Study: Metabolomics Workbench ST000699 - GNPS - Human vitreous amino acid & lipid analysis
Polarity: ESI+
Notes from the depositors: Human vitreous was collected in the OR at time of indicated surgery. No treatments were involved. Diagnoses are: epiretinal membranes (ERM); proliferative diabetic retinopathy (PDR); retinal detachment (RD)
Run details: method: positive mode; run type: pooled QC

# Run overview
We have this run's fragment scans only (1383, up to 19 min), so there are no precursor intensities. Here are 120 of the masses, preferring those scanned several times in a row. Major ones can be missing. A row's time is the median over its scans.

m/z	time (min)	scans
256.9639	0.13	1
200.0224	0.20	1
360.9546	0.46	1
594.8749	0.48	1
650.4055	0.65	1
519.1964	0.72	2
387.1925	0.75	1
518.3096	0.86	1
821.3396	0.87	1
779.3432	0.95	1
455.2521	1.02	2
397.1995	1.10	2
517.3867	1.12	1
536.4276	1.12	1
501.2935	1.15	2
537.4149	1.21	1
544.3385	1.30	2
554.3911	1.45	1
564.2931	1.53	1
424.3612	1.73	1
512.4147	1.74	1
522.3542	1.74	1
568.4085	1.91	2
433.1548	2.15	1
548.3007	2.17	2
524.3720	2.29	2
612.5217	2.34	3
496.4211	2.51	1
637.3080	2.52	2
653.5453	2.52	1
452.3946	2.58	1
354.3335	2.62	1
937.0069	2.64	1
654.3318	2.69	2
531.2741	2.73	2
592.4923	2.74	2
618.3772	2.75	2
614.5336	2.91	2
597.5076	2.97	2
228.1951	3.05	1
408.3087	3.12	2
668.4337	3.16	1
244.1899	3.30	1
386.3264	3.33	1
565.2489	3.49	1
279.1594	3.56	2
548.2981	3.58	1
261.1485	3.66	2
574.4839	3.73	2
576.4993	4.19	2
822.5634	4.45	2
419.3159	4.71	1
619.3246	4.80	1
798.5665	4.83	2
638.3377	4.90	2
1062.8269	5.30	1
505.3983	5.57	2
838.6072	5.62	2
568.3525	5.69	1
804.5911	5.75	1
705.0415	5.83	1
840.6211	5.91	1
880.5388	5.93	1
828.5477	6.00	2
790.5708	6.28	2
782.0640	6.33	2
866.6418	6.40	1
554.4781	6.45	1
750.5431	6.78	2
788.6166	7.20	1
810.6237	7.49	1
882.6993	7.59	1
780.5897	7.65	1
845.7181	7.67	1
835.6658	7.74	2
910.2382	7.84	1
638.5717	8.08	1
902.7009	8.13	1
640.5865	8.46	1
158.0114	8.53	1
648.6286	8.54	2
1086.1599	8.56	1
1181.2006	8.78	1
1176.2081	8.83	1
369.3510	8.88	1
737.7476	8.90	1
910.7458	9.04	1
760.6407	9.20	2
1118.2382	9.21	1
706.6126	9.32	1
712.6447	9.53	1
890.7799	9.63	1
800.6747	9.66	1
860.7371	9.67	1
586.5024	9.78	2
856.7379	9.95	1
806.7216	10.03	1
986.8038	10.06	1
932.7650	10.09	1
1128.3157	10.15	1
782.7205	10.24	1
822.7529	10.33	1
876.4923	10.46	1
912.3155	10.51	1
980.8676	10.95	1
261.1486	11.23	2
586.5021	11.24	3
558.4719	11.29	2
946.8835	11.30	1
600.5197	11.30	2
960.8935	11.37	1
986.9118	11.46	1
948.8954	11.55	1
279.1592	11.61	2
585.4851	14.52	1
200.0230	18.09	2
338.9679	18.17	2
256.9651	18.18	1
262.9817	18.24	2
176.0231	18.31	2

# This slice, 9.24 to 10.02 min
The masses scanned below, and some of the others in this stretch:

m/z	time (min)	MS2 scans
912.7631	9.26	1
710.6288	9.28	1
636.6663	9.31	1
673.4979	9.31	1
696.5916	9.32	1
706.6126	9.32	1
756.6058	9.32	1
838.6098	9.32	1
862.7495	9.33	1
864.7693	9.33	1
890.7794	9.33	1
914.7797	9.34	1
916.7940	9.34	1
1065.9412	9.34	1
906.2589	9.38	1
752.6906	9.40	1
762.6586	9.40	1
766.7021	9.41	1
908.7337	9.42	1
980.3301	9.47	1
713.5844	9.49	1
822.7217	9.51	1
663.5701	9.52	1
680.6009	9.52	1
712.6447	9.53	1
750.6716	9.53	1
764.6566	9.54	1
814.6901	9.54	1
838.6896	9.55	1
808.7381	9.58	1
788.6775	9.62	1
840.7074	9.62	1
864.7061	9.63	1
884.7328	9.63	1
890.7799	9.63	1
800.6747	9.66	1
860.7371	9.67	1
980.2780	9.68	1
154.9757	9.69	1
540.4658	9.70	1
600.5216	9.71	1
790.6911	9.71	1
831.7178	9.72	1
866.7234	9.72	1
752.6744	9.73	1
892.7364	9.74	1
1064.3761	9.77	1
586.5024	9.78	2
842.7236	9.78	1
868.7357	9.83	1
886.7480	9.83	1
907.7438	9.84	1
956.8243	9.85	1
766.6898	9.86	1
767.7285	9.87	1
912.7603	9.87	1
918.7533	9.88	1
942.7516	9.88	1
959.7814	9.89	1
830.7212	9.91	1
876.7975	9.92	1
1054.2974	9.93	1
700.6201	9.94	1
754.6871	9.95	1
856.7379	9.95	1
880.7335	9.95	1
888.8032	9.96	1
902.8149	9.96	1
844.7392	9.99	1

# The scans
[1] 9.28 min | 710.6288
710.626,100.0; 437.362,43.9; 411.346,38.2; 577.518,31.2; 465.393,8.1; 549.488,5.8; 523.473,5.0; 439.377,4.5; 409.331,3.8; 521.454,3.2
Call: Level 3: TG 40:1 | C43H80O6 | [M+NH4]+. Sum composition; the individual chains are not resolved.
Peak formulas, by exact mass:
- 409.331 = C25H45O4+
- 411.346 = C25H47O4+
- 437.362 = C27H49O4+
- 439.377 = C27H51O4+
- 465.393 = C29H53O4+
- 521.454 = C33H61O4+ (loss of C10H23NO2)
- 523.473 = C33H63O4+ (loss of C10H21NO2)
- 549.488 = C35H65O4+ (loss of C8H19NO2)
- 577.518 = C37H69O4+ (loss of C6H15NO2)
- 710.626 = precursor

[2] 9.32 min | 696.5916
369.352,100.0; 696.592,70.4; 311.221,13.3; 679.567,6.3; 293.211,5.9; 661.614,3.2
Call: C45H78NO4+; most likely C45H74O4 as [M+NH4]+. No structure assigned. (p = 0.99).
Peak formulas, by exact mass:
- 293.211 = C18H29O3+
- 311.221 = C18H31O4+
- 369.352 = C27H45+
- 679.567 = C45H75O4+ (loss of NH3)
- 696.592 = precursor

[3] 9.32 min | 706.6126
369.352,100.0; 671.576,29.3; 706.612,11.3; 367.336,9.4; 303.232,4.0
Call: [M+NH4]+ of CE 20:4;O, C47H76O3. (p = 0.99).
Peak formulas, by exact mass:
- 303.232 = C20H31O2+
- 367.336 = C27H43+
- 369.352 = C27H45+
- 671.576 = C47H75O2+ (loss of H2O + NH3)
- 706.612 = precursor

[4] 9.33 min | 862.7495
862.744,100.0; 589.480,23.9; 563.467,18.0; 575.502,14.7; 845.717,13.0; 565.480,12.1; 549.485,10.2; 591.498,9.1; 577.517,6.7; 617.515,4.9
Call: Composition C53H100NO7+; not identified further. (p = 1.00). Likely class: Glycerolipids.
Peak formulas, by exact mass:
- 549.485 = C35H65O4+
- 563.467 = C35H63O5+
- 565.480 = C35H65O5+
- 575.502 = C37H67O4+
- 577.517 = C37H69O4+
- 589.480 = C37H65O5+
- 591.498 = C37H67O5+
- 617.515 = C39H69O5+
- 862.744 = precursor

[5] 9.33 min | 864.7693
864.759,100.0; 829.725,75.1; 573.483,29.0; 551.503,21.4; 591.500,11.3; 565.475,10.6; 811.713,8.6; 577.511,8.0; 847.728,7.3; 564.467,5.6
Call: C53H102NO7+; most likely C53H98O7 as [M+NH4]+. No structure assigned. (p = 0.80).
Peak formulas, by exact mass:
- 551.503 = C35H67O4+
- 564.467 = C34H62NO5+
- 577.511 = C36H67NO4+•
- 591.500 = C37H67O5+
- 811.713 = C53H95O5+ (loss of 2 H2O + NH3)
- 829.725 = C53H97O6+ (loss of H2O + NH3)
- 864.759 = precursor

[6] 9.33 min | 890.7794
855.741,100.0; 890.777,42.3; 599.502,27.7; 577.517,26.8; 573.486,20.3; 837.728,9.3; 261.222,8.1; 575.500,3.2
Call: C55H104NO7+; most likely C55H100O7 as [M+NH4]+. No structure assigned. (p = 0.99).
Peak formulas, by exact mass:
- 261.222 = C18H29O+
- 573.486 = C37H65O4+
- 577.517 = C37H69O4+
- 837.728 = C55H97O5+ (loss of 2 H2O + NH3)
- 855.741 = C55H99O6+ (loss of H2O + NH3)
- 890.777 = precursor

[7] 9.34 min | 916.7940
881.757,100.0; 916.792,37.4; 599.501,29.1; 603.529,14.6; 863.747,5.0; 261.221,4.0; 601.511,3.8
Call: Ion formula probably C57H106NO7+.
Peak formulas, by exact mass:
- 261.221 = C18H29O+
- 599.501 = C39H67O4+
- 863.747 = C57H99O5+ (loss of 2 H2O + NH3)
- 881.757 = C57H101O6+ (loss of H2O + NH3)
- 916.792 = precursor

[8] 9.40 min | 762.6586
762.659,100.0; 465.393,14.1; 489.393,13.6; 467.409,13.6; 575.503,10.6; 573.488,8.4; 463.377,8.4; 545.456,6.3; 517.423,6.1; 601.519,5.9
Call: Lipid: TG 44:3 (C47H84O6, [M+NH4]+).
Peak formulas, by exact mass:
- 463.377 = C29H51O4+
- 465.393 = C29H53O4+
- 467.409 = C29H55O4+
- 489.393 = C31H53O4+
- 517.423 = C33H57O4+
- 545.456 = C35H61O4+
- 573.488 = C37H65O4+ (loss of C10H23NO2)
- 575.503 = C37H67O4+ (loss of C10H21NO2)
- 601.519 = C39H69O4+ (loss of C8H19NO2)
- 762.659 = precursor

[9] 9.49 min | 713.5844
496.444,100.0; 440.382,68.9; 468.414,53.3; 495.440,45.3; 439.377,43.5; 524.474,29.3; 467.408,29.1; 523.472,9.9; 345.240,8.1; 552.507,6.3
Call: Composition C47H78NaO3+; not identified further. This ion alone may not settle the call. Much of the strong signal is not assigned to this ion.

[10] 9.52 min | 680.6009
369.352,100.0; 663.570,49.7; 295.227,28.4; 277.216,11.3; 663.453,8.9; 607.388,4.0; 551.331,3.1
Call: C45H78NO3+; most likely C45H74O3 as [M+NH4]+. No structure assigned. (p = 1.00).
Peak formulas, by exact mass:
- 277.216 = C18H29O2+
- 295.227 = C18H31O3+
- 369.352 = C27H45+
- 663.570 = C45H75O3+ (loss of NH3)
Ranked candidates for C45H74O3 [M+NH4]+:
- 0.14 CCCCCc1oc(CCCCCCC(=O)OC2CCC3(C)C(=CCC4C3CCC3(C)C(C(C)CCCC(C)C)CCC43)C2)c(C)c1C
- 0.10 CCCc1oc(CCCCCCCCC(=O)OC2CCC3(C)C(=CCC4C3CCC3(C)C(C(C)CCCC(C)C)CCC43)C2)c(C)c1C
- 0.76 something else

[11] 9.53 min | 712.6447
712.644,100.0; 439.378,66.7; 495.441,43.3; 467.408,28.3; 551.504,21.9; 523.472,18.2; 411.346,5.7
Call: Level 3: TG 40:0 | C43H82O6 | [M+NH4]+. Sum composition; the individual chains are not resolved.
Peak formulas, by exact mass:
- 411.346 = C25H47O4+
- 439.378 = C27H51O4+
- 467.408 = C29H55O4+
- 495.441 = C31H59O4+
- 523.472 = C33H63O4+ (loss of C10H23NO2)
- 551.504 = C35H67O4+ (loss of C8H19NO2)
- 712.644 = precursor

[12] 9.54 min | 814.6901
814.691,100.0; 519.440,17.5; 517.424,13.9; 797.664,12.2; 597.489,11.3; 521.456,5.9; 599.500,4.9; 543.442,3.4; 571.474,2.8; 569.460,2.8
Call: Lipid: TG 48:5 (C51H88O6, [M+NH4]+).
Peak formulas, by exact mass:
- 517.424 = C33H57O4+
- 519.440 = C33H59O4+
- 521.456 = C33H61O4+
- 543.442 = C35H59O4+
- 569.460 = C37H61O4+
- 571.474 = C37H63O4+
- 597.489 = C39H65O4+
- 599.500 = C39H67O4+
- 797.664 = C51H89O6+ (loss of NH3)
- 814.691 = precursor

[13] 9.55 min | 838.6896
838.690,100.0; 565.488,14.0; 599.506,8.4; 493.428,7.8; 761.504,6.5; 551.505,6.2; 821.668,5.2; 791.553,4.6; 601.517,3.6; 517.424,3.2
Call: Composition C53H92NO6+; not identified further. (p = 0.97).
Peak formulas, by exact mass:
- 493.428 = C31H57O4+
- 517.424 = C33H57O4+
- 551.505 = C35H67O4+
- 565.488 = C38H63NO2+•
- 599.506 = C39H67O4+
- 601.517 = C39H69O4+
- 821.668 = C53H89O6+ (loss of NH3)
- 838.690 = precursor

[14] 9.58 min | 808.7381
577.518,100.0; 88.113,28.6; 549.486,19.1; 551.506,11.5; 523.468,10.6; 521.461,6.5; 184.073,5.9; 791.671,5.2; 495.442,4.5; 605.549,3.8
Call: Composition C50H98NO6+; not identified further. (p = 0.96).
Peak formulas, by exact mass:
- 495.442 = C31H59O4+
- 549.486 = C35H65O4+
- 551.506 = C35H67O4+
- 577.518 = C37H69O4+

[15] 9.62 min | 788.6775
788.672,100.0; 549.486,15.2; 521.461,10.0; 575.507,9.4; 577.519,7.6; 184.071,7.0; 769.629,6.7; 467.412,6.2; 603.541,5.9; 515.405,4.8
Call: Precursor ion composition C49H90NO6+; no structure assigned.
Peak formulas, by exact mass:
- 467.412 = C29H55O4+
- 549.486 = C35H65O4+
- 575.507 = C37H67O4+
- 577.519 = C37H69O4+
- 788.672 = precursor

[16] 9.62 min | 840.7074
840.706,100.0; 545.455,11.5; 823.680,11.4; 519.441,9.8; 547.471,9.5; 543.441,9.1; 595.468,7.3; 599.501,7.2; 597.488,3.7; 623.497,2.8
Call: [M+NH4]+ of TG 50:6, C53H90O6 (rule-based lipid annotation).
Peak formulas, by exact mass:
- 519.441 = C33H59O4+
- 543.441 = C35H59O4+
- 545.455 = C35H61O4+
- 547.471 = C35H63O4+
- 597.488 = C39H65O4+
- 599.501 = C39H67O4+
- 823.680 = C53H91O6+ (loss of NH3)
- 840.706 = precursor

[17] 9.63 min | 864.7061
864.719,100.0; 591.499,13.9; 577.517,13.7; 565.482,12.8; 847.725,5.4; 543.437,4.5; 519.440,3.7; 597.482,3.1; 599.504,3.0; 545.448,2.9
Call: Composition C55H94NO6+; not identified further. A better scan would help confirm this. (p = 0.95).
Peak formulas, by exact mass:
- 519.440 = C33H59O4+
- 545.448 = C34H59NO4+•
- 565.482 = C35H65O5+
- 577.517 = C37H69O4+
- 591.499 = C37H67O5+
- 599.504 = C39H67O4+
- 864.719 = precursor

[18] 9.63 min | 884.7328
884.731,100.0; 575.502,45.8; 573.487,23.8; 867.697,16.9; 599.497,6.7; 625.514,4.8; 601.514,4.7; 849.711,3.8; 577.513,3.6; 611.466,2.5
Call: Ion formula probably C55H98NO7+.
Peak formulas, by exact mass:
- 573.487 = C37H65O4+
- 575.502 = C37H67O4+
- 611.466 = C39H63O5+
- 884.731 = precursor

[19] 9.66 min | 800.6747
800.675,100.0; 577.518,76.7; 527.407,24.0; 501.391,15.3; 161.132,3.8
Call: Ion formula probably C50H90NO6+.
Peak formulas, by exact mass:
- 161.132 = C12H17+
- 501.391 = C32H53O4+
- 527.407 = C34H55O4+
- 577.518 = C37H69O4+
- 800.675 = precursor

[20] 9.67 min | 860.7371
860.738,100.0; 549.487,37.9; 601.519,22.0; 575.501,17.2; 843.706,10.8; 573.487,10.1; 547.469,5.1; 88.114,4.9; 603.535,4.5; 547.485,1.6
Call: Ion formula probably C53H98NO7+.
Peak formulas, by exact mass:
- 549.487 = C35H65O4+
- 573.487 = C37H65O4+
- 575.501 = C37H67O4+
- 601.519 = C39H69O4+
- 603.535 = C39H71O4+
- 843.706 = C53H95O7+ (loss of NH3)
- 860.738 = precursor

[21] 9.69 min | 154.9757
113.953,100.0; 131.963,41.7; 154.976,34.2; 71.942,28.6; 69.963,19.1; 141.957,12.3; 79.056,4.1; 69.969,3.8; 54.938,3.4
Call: Likely inorganic or metal-containing ion. (p = 0.80)

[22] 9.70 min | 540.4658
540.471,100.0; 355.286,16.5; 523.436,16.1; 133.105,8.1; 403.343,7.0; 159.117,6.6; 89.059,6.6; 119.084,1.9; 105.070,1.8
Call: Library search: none. Formula: undetermined. Low-mass fragments fit 159.117 C12H15+, 105.070 C8H9+, 89.059 C4H9O2+.

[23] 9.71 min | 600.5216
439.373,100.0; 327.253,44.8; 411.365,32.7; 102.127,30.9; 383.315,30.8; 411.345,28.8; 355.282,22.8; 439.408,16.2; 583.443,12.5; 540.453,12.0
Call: Ion formula probably C35H70NO6+. This spectrum alone may not be enough to confirm it.

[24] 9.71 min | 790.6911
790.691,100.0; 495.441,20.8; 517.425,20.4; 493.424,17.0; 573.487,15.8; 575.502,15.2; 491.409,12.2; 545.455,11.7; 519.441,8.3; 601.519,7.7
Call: triacylglycerol; TG 46:3; C49H88O6; [M+NH4]+. Sum composition; the individual chains are not resolved.
Peak formulas, by exact mass:
- 491.409 = C31H55O4+
- 493.424 = C31H57O4+
- 495.441 = C31H59O4+
- 517.425 = C33H57O4+
- 519.441 = C33H59O4+
- 545.455 = C35H61O4+
- 573.487 = C37H65O4+
- 575.502 = C37H67O4+
- 601.519 = C39H69O4+ (loss of C10H23NO2)
- 790.691 = precursor

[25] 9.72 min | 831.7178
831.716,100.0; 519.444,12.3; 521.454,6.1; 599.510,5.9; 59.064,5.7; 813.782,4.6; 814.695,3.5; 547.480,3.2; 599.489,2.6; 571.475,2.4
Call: Composition C51H95N2O6+; not identified further. This ion alone may not settle the call. (p = 0.96).
Peak formulas, by exact mass:
- 519.444 = C33H59O4+
- 571.475 = C37H63O4+
- 599.489 = C38H65NO4+•
- 814.695 = C51H92NO6+ (loss of NH3)
- 831.716 = precursor

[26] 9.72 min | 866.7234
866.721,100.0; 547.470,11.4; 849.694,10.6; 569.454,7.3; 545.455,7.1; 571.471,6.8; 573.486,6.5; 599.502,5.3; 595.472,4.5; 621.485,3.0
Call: [M+NH4]+ of TG 52:7, C55H92O6 (rule-based lipid annotation). Sum composition; the individual chains are not resolved.
Peak formulas, by exact mass:
- 545.455 = C35H61O4+
- 547.470 = C35H63O4+
- 569.454 = C37H61O4+
- 571.471 = C37H63O4+
- 573.486 = C37H65O4+
- 595.472 = C39H63O4+
- 599.502 = C39H67O4+
- 621.485 = C41H65O4+
- 849.694 = C55H93O6+ (loss of NH3)
- 866.721 = precursor

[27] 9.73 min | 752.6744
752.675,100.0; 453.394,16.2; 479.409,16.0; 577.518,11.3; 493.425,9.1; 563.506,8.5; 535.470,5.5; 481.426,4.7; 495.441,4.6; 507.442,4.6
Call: Composition C46H90NO6+; not identified further. (p = 1.00).
Peak formulas, by exact mass:
- 453.394 = C28H53O4+
- 479.409 = C30H55O4+
- 481.426 = C30H57O4+
- 493.425 = C31H57O4+
- 495.441 = C31H59O4+
- 507.442 = C32H59O4+
- 535.470 = C34H63O4+
- 563.506 = C36H67O4+ (loss of C10H23NO2)
- 577.518 = C37H69O4+ (loss of C9H21NO2)
- 752.675 = precursor

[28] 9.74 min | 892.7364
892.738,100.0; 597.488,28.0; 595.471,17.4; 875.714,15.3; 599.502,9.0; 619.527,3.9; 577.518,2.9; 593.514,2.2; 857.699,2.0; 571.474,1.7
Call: Lipid: TG 54:8 (C57H94O6, [M+NH4]+). Sum composition; the individual chains are not resolved.
Peak formulas, by exact mass:
- 571.474 = C37H63O4+
- 577.518 = C37H69O4+
- 593.514 = C37H69O5+
- 595.471 = C39H63O4+
- 597.488 = C39H65O4+
- 599.502 = C39H67O4+
- 619.527 = C39H71O5+
- 857.699 = C57H93O5+ (loss of H2O + NH3)
- 875.714 = C57H95O6+ (loss of NH3)
- 892.738 = precursor

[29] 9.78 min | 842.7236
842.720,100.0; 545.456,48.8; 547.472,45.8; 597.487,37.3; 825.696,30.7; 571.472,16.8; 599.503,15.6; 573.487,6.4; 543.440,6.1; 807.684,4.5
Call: [M+NH4]+ of TG 50:5, C53H92O6 (rule-based lipid annotation).
Peak formulas, by exact mass:
- 543.440 = C35H59O4+
- 545.456 = C35H61O4+
- 547.472 = C35H63O4+
- 571.472 = C37H63O4+
- 573.487 = C37H65O4+
- 597.487 = C39H65O4+
- 599.503 = C39H67O4+
- 807.684 = C53H91O5+ (loss of H2O + NH3)
- 825.696 = C53H93O6+ (loss of NH3)
- 842.720 = precursor

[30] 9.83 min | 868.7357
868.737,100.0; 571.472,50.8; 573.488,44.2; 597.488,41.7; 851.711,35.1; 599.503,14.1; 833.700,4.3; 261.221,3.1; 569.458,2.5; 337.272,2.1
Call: Level 3: TG 52:6 | C55H94O6 | [M+NH4]+. Sum composition; the individual chains are not resolved.
Peak formulas, by exact mass:
- 261.221 = C18H29O+
- 337.272 = C21H37O3+
- 569.458 = C37H61O4+
- 571.472 = C37H63O4+
- 573.488 = C37H65O4+
- 597.488 = C39H65O4+
- 599.503 = C39H67O4+
- 833.700 = C55H93O5+ (loss of H2O + NH3)
- 851.711 = C55H95O6+ (loss of NH3)
- 868.737 = precursor

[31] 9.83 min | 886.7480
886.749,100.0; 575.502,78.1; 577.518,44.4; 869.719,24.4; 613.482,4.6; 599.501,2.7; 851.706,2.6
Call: Ion formula probably C55H100NO7+.
Peak formulas, by exact mass:
- 575.502 = C37H67O4+
- 577.518 = C37H69O4+
- 613.482 = C39H65O5+
- 869.719 = C55H97O7+ (loss of NH3)
- 886.749 = precursor

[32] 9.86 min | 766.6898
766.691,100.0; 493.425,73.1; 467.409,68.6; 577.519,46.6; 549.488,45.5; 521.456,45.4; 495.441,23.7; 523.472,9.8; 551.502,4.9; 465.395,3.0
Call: triacylglycerol; TG 44:1; C47H88O6; [M+NH4]+. Only the total of carbons and double bonds is known.
Peak formulas, by exact mass:
- 465.395 = C29H53O4+
- 467.409 = C29H55O4+
- 493.425 = C31H57O4+
- 495.441 = C31H59O4+
- 521.456 = C33H61O4+
- 523.472 = C33H63O4+
- 549.488 = C35H65O4+
- 551.502 = C35H67O4+
- 577.519 = C37H69O4+ (loss of C10H23NO2)
- 766.691 = precursor

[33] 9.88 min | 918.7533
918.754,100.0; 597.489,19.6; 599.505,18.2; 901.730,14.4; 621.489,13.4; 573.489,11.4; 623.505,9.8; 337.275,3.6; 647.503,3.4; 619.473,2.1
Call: Level 3: TG 56:9 | C59H96O6 | [M+NH4]+.
Peak formulas, by exact mass:
- 337.275 = C21H37O3+
- 573.489 = C37H65O4+
- 597.489 = C39H65O4+
- 599.505 = C39H67O4+
- 619.473 = C41H63O4+
- 621.489 = C41H65O4+
- 623.505 = C41H67O4+
- 647.503 = C43H67O4+
- 901.730 = C59H97O6+ (loss of NH3)
- 918.754 = precursor

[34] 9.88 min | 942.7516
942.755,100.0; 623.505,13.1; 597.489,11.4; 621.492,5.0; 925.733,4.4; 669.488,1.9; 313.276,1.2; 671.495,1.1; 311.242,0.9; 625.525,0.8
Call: Composition C61H100NO6+; not identified further. (p = 0.99).
Peak formulas, by exact mass:
- 597.489 = C39H65O4+
- 623.505 = C41H67O4+
- 669.488 = C45H65O4+
- 925.733 = C61H97O6+ (loss of NH3)
- 942.755 = precursor

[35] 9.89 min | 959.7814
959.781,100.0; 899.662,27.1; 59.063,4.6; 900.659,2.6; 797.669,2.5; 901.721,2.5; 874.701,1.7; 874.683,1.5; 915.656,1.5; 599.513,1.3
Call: Composition C61H103N2O6+; not identified further. This ion alone may not settle the call.

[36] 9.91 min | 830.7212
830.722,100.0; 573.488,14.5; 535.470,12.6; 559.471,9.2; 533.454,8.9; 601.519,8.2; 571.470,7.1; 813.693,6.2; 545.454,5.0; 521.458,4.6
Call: Level 3: TG 49:4 | C52H92O6 | [M+NH4]+. Sum composition; the individual chains are not resolved.
Peak formulas, by exact mass:
- 521.458 = C33H61O4+
- 533.454 = C34H61O4+
- 535.470 = C34H63O4+
- 545.454 = C35H61O4+
- 559.471 = C36H63O4+
- 571.470 = C37H63O4+
- 573.488 = C37H65O4+
- 601.519 = C39H69O4+
- 813.693 = C52H93O6+ (loss of NH3)
- 830.722 = precursor

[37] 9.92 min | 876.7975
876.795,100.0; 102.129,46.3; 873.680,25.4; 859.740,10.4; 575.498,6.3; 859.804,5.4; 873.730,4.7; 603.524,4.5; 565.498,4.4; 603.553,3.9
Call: Ion formula probably C55H106NO6+. (p = 0.73).
Peak formulas, by exact mass:
- 603.553 = C36H75O6+
- 859.804 = C55H105NO5+•
- 876.795 = precursor

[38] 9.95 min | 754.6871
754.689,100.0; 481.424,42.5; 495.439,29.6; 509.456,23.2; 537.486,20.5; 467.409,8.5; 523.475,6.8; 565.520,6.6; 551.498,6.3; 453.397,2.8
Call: triacylglycerol; TG 43:0; C46H88O6; [M+NH4]+. Only the total of carbons and double bonds is known.
Peak formulas, by exact mass:
- 453.397 = C28H53O4+
- 467.409 = C29H55O4+
- 481.424 = C30H57O4+
- 495.439 = C31H59O4+
- 509.456 = C32H61O4+
- 523.475 = C33H63O4+
- 537.486 = C34H65O4+
- 565.520 = C36H69O4+ (loss of C10H23NO2)
- 754.689 = precursor

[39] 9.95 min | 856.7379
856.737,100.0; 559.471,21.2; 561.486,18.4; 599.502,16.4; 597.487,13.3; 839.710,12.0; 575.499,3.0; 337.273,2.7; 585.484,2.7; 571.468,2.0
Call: Level 3: TG 51:5 | C54H94O6 | [M+NH4]+.
Peak formulas, by exact mass:
- 337.273 = C21H37O3+
- 559.471 = C36H63O4+
- 561.486 = C36H65O4+
- 597.487 = C39H65O4+
- 599.502 = C39H67O4+
- 839.710 = C54H95O6+ (loss of NH3)
- 856.737 = precursor

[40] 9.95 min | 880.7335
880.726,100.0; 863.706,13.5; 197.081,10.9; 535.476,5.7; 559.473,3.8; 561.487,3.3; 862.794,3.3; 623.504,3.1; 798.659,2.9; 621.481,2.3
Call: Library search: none. Formula: undetermined. Precursor loses NH3 to 863.706.

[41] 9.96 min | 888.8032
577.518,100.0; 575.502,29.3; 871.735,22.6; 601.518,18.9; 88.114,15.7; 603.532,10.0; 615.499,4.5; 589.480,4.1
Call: Composition C56H106NO6+; not identified further. (p = 0.91).
Peak formulas, by exact mass:
- 575.502 = C37H67O4+
- 577.518 = C37H69O4+
- 589.480 = C37H65O5+
- 601.518 = C39H69O4+
- 603.532 = C39H71O4+

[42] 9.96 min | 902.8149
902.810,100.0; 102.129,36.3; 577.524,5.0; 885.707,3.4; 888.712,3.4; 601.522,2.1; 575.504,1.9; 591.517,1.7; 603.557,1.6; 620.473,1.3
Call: Composition C57H108NO6+; not identified further. (p = 0.94).
Peak formulas, by exact mass:
- 575.504 = C37H67O4+
- 577.524 = C37H69O4+
- 601.522 = C39H69O4+
- 603.557 = C36H75O6+
- 902.810 = precursor

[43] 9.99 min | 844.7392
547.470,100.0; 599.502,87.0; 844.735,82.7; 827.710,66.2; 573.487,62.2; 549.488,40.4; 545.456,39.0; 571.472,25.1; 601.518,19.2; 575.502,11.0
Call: Lipid: TG 50:4 (C53H94O6, [M+NH4]+).
Peak formulas, by exact mass:
- 545.456 = C35H61O4+
- 547.470 = C35H63O4+
- 549.488 = C35H65O4+
- 571.472 = C37H63O4+
- 573.487 = C37H65O4+
- 575.502 = C37H67O4+
- 599.502 = C39H67O4+
- 601.518 = C39H69O4+
- 827.710 = C53H95O6+ (loss of NH3)
- 844.735 = precursor

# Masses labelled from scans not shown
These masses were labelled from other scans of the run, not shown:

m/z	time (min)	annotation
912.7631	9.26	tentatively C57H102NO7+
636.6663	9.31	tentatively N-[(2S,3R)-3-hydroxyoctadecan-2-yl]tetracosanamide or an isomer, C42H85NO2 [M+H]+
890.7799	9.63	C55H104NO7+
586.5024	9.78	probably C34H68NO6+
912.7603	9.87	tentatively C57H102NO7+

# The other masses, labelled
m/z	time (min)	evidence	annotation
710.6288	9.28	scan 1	TG 40:1, C43H80O6 [M+NH4]+
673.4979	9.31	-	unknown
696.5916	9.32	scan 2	probably C45H74O4 [M+NH4]+
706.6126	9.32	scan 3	CE 20:4;O, C47H76O3 [M+NH4]+
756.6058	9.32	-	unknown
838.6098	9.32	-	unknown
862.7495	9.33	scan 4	C53H100NO7+
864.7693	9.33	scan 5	probably C53H98O7 [M+NH4]+
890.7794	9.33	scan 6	probably C55H100O7 [M+NH4]+
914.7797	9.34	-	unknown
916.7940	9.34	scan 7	tentatively C57H106NO7+
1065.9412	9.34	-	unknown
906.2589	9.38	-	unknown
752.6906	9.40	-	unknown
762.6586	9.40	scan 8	TG 44:3, C47H84O6 [M+NH4]+
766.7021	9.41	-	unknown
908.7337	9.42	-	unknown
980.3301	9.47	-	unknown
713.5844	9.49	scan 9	probably C47H78NaO3+ (the spectrum may be mixed)
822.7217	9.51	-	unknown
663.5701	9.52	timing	probably [M+H]+ of the molecule that gives 680.6009 (C45H74O3)
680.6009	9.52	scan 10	probably C45H74O3 [M+NH4]+
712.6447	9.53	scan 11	TG 40:0, C43H82O6 [M+NH4]+
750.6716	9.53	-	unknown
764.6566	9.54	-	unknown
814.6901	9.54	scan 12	TG 48:5, C51H88O6 [M+NH4]+
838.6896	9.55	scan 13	C53H92NO6+
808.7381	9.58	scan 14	C50H98NO6+
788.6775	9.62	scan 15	C49H90NO6+
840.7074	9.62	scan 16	TG 50:6, C53H90O6 [M+NH4]+
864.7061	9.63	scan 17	probably C55H94NO6+
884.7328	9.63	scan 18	tentatively C55H98NO7+
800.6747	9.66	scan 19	tentatively C50H90NO6+
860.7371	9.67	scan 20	tentatively C53H98NO7+
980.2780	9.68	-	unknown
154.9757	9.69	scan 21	probably an inorganic or metal-containing ion
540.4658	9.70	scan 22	unknown
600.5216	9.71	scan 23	tentatively C35H70NO6+
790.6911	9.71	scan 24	TG 46:3, C49H88O6 [M+NH4]+
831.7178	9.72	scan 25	probably C51H95N2O6+
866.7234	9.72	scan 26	TG 52:7, C55H92O6 [M+NH4]+
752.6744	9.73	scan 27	C46H90NO6+
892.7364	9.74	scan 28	TG 54:8, C57H94O6 [M+NH4]+
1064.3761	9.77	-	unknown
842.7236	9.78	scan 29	TG 50:5, C53H92O6 [M+NH4]+
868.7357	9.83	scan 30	TG 52:6, C55H94O6 [M+NH4]+
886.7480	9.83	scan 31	tentatively C55H100NO7+
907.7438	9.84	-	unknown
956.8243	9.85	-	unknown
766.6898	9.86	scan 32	TG 44:1, C47H88O6 [M+NH4]+
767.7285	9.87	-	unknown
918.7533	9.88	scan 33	TG 56:9, C59H96O6 [M+NH4]+
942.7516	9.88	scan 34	C61H100NO6+
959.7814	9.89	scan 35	probably C61H103N2O6+
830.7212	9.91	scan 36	TG 49:4, C52H92O6 [M+NH4]+
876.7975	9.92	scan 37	tentatively C55H106NO6+
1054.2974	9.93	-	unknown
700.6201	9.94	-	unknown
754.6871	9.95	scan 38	TG 43:0, C46H88O6 [M+NH4]+
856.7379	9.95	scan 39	TG 51:5, C54H94O6 [M+NH4]+
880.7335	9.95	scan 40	unknown
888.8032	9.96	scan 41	C56H106NO6+
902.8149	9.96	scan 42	C57H108NO6+
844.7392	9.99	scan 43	TG 50:4, C53H94O6 [M+NH4]+

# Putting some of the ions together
- At 9.52 min, 2 masses probably come from one molecule, C45H74O3: 680.6009 [M+NH4]+ and 663.5701 [M+H]+.